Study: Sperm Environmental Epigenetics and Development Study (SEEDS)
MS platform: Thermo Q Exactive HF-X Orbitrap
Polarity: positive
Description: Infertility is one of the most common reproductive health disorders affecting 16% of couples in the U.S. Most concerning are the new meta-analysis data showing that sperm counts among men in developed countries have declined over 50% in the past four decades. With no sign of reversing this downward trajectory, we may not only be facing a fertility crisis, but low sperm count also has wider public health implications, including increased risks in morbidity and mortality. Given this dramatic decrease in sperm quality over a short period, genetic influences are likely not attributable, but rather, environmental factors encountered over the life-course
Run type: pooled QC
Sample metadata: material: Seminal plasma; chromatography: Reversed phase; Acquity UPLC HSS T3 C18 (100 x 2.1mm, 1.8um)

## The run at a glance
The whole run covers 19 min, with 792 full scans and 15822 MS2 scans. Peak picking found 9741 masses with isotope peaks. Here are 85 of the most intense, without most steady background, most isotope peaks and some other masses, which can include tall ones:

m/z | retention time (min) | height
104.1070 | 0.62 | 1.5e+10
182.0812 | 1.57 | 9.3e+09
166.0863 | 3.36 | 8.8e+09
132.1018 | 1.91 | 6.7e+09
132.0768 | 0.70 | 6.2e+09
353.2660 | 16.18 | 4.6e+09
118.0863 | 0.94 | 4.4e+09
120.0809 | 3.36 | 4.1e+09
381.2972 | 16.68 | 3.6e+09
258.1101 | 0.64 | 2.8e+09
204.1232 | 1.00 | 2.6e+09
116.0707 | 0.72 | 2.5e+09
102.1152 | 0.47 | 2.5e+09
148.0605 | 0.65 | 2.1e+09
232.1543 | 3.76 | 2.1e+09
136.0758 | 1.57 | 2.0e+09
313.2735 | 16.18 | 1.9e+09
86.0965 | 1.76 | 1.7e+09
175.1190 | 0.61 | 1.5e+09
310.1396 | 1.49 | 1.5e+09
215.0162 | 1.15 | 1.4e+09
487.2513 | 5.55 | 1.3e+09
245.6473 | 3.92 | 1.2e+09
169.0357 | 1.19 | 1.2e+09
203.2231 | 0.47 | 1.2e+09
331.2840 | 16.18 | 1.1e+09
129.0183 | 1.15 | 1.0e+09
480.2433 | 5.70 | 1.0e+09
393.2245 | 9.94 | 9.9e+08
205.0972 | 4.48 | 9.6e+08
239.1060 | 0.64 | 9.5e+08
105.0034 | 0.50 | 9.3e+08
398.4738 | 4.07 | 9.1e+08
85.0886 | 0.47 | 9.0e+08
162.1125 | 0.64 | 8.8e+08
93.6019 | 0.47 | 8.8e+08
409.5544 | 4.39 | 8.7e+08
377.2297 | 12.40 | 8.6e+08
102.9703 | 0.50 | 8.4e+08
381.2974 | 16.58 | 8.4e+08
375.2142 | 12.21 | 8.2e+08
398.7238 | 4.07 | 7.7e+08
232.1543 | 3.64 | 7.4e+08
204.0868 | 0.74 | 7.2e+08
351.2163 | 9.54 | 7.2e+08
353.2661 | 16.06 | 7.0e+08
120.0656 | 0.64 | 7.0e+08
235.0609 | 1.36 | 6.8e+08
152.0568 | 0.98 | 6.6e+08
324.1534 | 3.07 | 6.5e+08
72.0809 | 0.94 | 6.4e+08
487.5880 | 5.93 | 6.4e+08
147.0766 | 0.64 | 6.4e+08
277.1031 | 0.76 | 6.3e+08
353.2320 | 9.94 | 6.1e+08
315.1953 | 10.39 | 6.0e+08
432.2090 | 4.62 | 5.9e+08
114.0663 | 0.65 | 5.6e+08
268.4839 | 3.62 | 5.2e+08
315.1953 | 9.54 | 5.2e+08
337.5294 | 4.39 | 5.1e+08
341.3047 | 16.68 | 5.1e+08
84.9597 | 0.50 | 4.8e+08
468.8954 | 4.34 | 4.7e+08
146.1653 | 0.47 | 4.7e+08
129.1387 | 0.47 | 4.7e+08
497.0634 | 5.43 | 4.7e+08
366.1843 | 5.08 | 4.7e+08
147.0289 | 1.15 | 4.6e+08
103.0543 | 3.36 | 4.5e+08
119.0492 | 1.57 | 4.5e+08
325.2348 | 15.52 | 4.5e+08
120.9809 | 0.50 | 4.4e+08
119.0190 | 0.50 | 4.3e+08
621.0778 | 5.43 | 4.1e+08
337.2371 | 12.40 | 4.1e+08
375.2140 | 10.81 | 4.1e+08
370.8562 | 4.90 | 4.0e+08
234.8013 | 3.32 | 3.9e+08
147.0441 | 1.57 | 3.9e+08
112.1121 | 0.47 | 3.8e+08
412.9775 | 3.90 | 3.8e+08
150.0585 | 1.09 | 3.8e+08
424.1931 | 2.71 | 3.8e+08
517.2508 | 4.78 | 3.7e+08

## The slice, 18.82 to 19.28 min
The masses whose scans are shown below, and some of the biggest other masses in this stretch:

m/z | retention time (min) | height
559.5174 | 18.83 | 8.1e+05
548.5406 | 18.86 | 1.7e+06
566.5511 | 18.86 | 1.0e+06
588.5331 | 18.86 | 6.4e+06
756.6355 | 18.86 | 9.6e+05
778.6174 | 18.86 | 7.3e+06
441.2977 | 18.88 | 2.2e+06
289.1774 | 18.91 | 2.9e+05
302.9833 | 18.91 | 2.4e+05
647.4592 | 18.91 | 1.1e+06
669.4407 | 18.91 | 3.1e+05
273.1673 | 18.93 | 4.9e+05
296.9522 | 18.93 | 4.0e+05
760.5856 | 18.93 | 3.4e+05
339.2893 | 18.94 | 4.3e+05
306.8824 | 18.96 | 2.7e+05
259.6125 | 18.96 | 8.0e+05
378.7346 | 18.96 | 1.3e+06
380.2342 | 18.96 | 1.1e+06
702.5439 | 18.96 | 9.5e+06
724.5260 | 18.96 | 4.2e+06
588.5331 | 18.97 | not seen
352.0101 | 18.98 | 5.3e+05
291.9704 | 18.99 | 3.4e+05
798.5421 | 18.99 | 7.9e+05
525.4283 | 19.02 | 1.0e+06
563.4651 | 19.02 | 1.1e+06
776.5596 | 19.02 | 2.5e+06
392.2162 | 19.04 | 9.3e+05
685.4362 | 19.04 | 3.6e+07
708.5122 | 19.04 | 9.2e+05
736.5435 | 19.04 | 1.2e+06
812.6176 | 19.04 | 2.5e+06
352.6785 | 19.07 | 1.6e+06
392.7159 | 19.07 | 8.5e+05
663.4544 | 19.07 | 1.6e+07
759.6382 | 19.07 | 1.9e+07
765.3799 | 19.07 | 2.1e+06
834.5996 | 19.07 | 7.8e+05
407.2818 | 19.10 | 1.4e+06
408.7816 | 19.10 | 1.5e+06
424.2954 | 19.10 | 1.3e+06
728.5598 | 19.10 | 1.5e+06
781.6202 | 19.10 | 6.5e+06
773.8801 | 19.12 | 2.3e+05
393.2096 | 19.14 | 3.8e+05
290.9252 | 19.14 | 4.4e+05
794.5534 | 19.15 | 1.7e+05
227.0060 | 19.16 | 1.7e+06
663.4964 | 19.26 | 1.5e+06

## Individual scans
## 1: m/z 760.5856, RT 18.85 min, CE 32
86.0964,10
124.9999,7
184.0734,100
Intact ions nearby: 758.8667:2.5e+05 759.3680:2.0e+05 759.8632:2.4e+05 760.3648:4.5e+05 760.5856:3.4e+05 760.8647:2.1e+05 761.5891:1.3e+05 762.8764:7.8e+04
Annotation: C42H83NO8P+; most likely C42H82NO8P as [M+H]+. No structure assigned. Estimated probability 0.94. Likely class: Glycerophospholipids.
Peaks: m/z 86.0964 C5H12N+ | m/z 124.9999 C2H6O4P+ | m/z 184.0734 C5H15NO4P+

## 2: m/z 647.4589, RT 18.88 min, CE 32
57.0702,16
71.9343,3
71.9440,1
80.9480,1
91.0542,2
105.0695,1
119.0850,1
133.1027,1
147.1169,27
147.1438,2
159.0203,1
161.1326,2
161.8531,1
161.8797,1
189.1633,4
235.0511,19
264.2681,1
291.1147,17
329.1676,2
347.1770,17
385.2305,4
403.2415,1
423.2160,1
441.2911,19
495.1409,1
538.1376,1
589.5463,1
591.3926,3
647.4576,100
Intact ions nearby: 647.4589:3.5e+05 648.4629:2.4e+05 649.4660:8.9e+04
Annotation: Tentatively Irgafos 168, CC(C)(C)c1ccc(OP(Oc2ccc(C(C)(C)C)cc2C(C)(C)C)Oc2ccc(C(C)(C)C)cc2C(C)(C)C)c(C(C)(C)C)c1 (C42H63O3P, [M+H]+). Estimated probability 0.61. Likely class: Benzene and substituted derivatives.
Possible structures for C42H63O3P [M+H]+ (probability): Irgafos 168, CC(C)(C)c1ccc(OP(Oc2ccc(C(C)(C)C)cc2C(C)(C)C)Oc2ccc(C(C)(C)C)cc2C(C)(C)C)c(C(C)(C)C)c1: 0.61 | tris(3,5-ditert-butylphenyl) phosphite, CC(C)(C)c1cc(OP(Oc2cc(C(C)(C)C)cc(C(C)(C)C)c2)Oc2cc(C(C)(C)C)cc(C(C)(C)C)c2)cc(C(C)(C)C)c1: 0.04 | not listed: 0.35
Peaks: m/z 57.0702 C4H9+ | m/z 91.0542 C7H7+ | m/z 105.0695 C8H9+ | m/z 119.0850 C9H11+ | m/z 147.1169 C11H15+ | m/z 159.0203 C6H8O3P+ | m/z 161.1326 C12H17+ | m/z 189.1633 C14H21+ | m/z 235.0511 C12H12O3P+ | m/z 291.1147 C16H20O3P+ | m/z 347.1770 C20H28O3P+ | m/z 403.2415 C24H36O3P+ | m/z 647.4576 C42H64O3P+ precursor

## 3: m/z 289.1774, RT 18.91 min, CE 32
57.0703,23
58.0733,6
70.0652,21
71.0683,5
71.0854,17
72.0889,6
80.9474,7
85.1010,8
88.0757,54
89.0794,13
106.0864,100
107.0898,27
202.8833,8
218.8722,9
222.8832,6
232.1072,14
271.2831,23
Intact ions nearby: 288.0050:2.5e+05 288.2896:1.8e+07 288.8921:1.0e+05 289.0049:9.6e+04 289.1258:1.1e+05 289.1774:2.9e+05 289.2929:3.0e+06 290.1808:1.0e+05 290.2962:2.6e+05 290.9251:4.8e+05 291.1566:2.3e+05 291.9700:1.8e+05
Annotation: Fragments with one fitting formula: 106.0864 C4H12NO2+, 88.0757 C4H10NO+, 85.1010 C6H13+, 71.0854 C5H11+, 70.0652 C4H8N+, 57.0703 C4H9+. The spectrum may be mixed.

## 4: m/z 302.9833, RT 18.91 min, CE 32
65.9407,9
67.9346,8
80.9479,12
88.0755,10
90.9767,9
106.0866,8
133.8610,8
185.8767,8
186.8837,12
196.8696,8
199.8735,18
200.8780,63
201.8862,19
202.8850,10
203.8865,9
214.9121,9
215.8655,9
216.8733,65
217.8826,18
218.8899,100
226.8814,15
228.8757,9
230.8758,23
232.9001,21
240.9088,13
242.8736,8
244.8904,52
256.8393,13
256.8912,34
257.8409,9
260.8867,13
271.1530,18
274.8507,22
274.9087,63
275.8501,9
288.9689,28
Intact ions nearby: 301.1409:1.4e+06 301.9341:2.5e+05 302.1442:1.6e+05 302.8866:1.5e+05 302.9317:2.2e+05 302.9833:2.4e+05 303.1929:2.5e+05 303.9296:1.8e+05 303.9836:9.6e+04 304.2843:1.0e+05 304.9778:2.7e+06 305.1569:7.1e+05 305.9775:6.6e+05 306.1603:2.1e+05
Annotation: Reads as inorganic or metal-containing ion. Estimated probability 0.80. The spectrum may be mixed.

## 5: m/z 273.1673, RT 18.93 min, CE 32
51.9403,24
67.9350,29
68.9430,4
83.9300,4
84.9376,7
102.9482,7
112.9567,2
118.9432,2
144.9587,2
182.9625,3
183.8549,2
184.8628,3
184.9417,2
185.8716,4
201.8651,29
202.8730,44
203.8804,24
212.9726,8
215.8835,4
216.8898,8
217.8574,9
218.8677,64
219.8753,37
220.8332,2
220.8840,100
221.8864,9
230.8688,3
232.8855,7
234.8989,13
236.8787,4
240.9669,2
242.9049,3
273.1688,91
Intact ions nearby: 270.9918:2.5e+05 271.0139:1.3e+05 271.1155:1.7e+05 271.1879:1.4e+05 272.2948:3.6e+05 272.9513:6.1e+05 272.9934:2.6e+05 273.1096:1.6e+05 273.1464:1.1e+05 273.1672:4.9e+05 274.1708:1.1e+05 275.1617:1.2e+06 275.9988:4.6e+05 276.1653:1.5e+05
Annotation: Reads as inorganic or metal-containing ion. Estimated probability 0.80. The spectrum may be mixed.

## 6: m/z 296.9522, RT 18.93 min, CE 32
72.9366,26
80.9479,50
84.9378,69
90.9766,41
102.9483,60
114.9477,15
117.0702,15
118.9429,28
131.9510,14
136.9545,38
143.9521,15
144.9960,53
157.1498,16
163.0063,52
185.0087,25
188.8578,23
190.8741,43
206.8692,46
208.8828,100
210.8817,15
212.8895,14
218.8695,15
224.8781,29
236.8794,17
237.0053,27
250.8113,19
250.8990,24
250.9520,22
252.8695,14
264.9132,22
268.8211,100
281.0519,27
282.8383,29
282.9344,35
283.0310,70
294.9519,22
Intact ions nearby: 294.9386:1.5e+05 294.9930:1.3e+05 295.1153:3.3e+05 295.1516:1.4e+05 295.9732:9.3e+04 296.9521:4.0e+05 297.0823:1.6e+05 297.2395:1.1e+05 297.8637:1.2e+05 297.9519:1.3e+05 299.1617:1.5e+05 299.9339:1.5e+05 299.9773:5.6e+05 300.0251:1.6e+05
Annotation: Reads as inorganic or metal-containing ion. Estimated probability 0.80.

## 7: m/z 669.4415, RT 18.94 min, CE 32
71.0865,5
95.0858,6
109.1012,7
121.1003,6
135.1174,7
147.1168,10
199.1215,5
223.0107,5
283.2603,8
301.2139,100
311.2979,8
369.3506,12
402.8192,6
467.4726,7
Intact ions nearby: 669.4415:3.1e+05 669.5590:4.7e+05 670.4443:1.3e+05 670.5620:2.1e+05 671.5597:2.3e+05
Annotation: Elutes with scan 2, and together they fit one molecule, C42H63O3P, as [M+H]+ there and [M+Na]+ here. That would make the ion C42H63NaO3P+.

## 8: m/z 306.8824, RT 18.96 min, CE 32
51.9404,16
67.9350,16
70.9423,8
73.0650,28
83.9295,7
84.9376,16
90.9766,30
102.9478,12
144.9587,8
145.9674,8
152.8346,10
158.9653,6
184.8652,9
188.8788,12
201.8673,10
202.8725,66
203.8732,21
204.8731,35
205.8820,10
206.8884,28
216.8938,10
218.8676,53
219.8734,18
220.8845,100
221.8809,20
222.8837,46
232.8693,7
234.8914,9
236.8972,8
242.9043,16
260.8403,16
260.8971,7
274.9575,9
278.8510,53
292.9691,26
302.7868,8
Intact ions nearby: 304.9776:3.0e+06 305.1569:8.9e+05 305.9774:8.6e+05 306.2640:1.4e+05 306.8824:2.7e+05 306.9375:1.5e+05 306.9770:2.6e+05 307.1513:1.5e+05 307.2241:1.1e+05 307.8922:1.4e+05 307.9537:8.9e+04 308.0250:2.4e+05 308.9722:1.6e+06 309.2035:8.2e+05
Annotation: Reads as inorganic or metal-containing ion. Estimated probability 0.80. The spectrum may be mixed.

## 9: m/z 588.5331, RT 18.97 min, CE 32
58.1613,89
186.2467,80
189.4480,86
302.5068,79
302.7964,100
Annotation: Ion formula C36H71NNaO3+; adduct and structure open. This ion alone may not settle the call.

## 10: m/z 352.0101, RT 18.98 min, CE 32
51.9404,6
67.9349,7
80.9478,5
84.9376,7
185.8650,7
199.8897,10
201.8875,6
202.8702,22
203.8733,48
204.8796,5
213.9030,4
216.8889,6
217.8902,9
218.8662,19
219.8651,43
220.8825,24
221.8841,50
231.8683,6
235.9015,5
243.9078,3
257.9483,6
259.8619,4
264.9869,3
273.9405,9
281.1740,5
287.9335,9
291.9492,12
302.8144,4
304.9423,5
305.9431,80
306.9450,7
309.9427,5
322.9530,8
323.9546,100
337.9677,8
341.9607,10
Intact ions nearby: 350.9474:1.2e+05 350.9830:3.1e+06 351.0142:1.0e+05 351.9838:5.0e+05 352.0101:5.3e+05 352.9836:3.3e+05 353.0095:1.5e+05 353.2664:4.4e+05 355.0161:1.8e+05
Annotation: Reads as inorganic or metal-containing ion. Estimated probability 0.80.

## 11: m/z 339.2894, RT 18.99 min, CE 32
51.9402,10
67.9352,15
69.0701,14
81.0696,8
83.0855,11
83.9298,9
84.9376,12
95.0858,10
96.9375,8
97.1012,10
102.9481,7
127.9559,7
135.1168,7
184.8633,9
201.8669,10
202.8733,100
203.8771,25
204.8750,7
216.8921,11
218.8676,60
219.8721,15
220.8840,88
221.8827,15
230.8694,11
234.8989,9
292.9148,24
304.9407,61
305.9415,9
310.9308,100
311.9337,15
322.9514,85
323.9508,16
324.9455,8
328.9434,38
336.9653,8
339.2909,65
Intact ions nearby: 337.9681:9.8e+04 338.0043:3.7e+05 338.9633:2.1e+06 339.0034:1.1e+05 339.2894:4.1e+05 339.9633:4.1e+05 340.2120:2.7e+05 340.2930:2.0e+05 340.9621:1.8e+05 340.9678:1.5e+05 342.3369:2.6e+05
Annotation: Ion formula C21H39O3+; adduct and structure open. Possibly formed in the source. Some main peaks are unassigned, so the spectrum may be mixed. The spectrum may be mixed.

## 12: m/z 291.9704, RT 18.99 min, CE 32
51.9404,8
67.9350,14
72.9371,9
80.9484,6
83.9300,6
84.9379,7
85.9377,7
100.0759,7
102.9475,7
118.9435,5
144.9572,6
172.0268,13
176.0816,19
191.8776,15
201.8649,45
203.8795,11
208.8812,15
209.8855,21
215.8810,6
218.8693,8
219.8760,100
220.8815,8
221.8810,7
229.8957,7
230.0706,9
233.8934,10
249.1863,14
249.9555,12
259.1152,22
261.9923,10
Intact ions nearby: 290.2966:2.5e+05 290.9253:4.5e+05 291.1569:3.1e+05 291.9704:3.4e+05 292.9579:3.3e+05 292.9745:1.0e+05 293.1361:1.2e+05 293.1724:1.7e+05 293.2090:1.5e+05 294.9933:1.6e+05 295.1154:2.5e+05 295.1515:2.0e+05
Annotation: Reads as inorganic or metal-containing ion. Estimated probability 0.80.

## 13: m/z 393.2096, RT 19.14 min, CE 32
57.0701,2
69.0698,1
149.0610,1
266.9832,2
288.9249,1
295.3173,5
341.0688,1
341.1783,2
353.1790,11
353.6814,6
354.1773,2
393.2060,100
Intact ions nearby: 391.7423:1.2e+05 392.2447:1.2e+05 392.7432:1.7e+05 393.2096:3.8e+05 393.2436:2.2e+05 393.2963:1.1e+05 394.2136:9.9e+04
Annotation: Fragments with one fitting formula: 69.0698 C5H9+, 57.0701 C4H9+. The spectrum may be mixed.

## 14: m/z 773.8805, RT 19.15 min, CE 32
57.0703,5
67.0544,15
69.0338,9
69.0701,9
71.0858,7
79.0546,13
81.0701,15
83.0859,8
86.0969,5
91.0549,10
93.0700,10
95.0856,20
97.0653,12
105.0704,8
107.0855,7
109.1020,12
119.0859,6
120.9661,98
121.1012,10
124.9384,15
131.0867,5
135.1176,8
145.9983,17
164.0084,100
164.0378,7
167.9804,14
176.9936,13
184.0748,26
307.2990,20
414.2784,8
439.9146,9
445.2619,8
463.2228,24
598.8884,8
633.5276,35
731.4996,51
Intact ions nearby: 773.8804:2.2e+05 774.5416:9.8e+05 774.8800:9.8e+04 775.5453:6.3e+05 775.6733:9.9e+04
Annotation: Fragments with one fitting formula: 121.1012 C9H13+, 119.0859 C9H11+, 107.0855 C8H11+, 105.0704 C8H9+, 97.0653 C6H9O+, 95.0856 C7H11+, 93.0700 C7H9+, 91.0549 C7H7+, 86.0969 C5H12N+, 83.0859 C6H11+, 81.0701 C6H9+, 79.0546 C6H7+, 71.0858 C5H11+, 69.0701 C5H9+, 69.0338 C4H5O+, 67.0544 C5H7+, 57.0703 C4H9+. The spectrum may be mixed.

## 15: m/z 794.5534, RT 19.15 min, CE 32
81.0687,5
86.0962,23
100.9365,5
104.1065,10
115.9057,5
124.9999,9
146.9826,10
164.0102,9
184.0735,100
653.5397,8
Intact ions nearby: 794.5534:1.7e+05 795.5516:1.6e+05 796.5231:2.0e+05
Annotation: Fragments with one fitting formula: 104.1065 C5H14NO+, 86.0962 C5H12N+.

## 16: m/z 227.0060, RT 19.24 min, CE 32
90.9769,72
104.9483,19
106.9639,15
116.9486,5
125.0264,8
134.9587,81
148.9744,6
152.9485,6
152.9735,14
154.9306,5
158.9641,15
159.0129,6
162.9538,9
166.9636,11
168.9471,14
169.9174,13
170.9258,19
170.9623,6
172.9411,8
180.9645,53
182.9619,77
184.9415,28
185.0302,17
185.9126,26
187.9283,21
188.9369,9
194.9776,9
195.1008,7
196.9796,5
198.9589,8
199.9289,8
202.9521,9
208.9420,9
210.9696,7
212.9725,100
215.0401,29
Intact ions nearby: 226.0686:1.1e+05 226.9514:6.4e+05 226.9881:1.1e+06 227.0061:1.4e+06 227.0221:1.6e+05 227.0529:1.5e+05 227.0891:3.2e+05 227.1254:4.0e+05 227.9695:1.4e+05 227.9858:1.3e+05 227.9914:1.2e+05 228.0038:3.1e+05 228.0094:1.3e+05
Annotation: Reads as inorganic or metal-containing ion. Estimated probability 0.80. The spectrum may be mixed.

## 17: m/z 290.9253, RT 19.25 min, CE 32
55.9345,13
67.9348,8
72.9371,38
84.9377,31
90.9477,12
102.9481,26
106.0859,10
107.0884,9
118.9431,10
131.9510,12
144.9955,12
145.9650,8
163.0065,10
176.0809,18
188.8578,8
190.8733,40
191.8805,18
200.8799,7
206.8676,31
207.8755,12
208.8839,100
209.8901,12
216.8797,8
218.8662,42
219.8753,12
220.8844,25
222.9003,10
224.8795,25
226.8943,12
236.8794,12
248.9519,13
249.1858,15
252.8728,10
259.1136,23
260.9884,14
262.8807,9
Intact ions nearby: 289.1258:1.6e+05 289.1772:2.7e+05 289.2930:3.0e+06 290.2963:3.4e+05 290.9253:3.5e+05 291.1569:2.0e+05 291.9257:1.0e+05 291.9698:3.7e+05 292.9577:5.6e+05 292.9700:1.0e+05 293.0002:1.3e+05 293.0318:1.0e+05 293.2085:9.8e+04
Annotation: Reads as inorganic or metal-containing ion. Estimated probability 0.80. The spectrum may be mixed.

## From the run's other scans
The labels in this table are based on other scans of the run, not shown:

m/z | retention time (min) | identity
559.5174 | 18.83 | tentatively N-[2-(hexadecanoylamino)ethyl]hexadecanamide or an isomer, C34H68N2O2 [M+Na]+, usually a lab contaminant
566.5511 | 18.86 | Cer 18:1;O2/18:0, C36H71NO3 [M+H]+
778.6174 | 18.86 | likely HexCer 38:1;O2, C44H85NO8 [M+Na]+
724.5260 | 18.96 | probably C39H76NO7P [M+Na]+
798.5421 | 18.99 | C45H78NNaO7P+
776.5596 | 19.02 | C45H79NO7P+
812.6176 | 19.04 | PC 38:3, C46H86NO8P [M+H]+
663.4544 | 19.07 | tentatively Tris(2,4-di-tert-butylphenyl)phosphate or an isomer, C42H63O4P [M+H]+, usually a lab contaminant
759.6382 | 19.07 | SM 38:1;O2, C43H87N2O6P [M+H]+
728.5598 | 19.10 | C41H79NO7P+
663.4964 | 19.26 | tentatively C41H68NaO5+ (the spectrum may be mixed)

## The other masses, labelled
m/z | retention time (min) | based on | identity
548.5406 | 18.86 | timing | probably [M+H-H2O]+ of the molecule that gives 566.5511 (Cer 18:1;O2/18:0)
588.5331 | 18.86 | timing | probably [M+Na]+ of the molecule that gives 566.5511 (Cer 18:1;O2/18:0)
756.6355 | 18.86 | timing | probably [M+H]+ of the molecule that gives 778.6174 (likely HexCer 38:1;O2)
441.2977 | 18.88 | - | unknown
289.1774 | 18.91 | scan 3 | unknown
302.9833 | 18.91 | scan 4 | probably an inorganic or metal-containing ion
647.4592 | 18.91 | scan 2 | tentatively Irgafos 168, C42H63O3P [M+H]+, usually a lab contaminant
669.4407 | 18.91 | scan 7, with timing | probably [M+Na]+ of the molecule that gives 647.4592 (tentatively Irgafos 168), usually a lab contaminant
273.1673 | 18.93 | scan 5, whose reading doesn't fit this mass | unknown
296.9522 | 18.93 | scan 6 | probably an inorganic or metal-containing ion
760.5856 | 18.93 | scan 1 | probably C42H82NO8P [M+H]+
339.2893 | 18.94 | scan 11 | probably C21H39O3+ (the spectrum may be mixed)
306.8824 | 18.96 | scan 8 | probably an inorganic or metal-containing ion
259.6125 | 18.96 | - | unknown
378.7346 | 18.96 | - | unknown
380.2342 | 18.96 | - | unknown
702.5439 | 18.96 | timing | probably [M+H]+ of the molecule that gives 724.5260 (C39H76NO7P)
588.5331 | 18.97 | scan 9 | probably C36H71NNaO3+ (not in the survey scan, so doubtful)
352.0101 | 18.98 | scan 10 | probably an inorganic or metal-containing ion
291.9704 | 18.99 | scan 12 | probably an inorganic or metal-containing ion
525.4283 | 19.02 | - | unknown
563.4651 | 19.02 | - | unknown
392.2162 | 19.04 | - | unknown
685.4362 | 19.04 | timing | probably [M+Na]+ of the molecule that gives 663.4544 (tentatively Tris(2,4-di-tert-butylphenyl)phosphate or an isomer), usually a lab contaminant
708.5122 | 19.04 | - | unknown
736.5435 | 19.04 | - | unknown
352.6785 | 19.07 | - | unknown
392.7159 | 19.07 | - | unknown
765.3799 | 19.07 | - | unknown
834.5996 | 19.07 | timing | probably [M+Na]+ of the molecule that gives 812.6176 (PC 38:3)
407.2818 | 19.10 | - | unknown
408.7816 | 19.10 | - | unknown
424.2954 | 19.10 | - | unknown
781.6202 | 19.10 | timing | probably [M+Na]+ of the molecule that gives 759.6382 (SM 38:1;O2)
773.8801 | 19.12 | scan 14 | unknown
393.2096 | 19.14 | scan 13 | unknown
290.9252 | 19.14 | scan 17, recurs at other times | probably an inorganic or metal-containing ion (perhaps background, or a peak's tail)
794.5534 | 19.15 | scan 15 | unknown
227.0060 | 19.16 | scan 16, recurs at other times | probably an inorganic or metal-containing ion (perhaps background, or a peak's tail)

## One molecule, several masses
- At 18.86 min, 2 masses probably come from one molecule, likely HexCer 38:1;O2 (C44H85NO8): 778.6174 [M+Na]+ and 756.6355 [M+H]+.
- At 18.86 min, 3 masses probably come from one molecule, Cer 18:1;O2/18:0 (C36H71NO3): 566.5511 [M+H]+, 588.5331 [M+Na]+ and 548.5406 [M+H-H2O]+.
- At 18.91 min, 2 masses probably come from one molecule, tentatively Irgafos 168 (C42H63O3P), usually a lab contaminant: 647.4592 [M+H]+ and 669.4407 [M+Na]+.
- At 18.96 min, 2 masses probably come from one molecule, C39H76NO7P: 724.5260 [M+Na]+ and 702.5439 [M+H]+.
- At 19.04 min, 2 masses probably come from one molecule, PC 38:3 (C46H86NO8P): 812.6176 [M+H]+ and 834.5996 [M+Na]+.
- At 19.07 min, 2 masses probably come from one molecule, SM 38:1;O2 (C43H87N2O6P): 759.6382 [M+H]+ and 781.6202 [M+Na]+.
- At 19.07 min, 2 masses probably come from one molecule, tentatively Tris(2,4-di-tert-butylphenyl)phosphate or an isomer (C42H63O4P), usually a lab contaminant: 663.4544 [M+H]+ and 685.4362 [M+Na]+.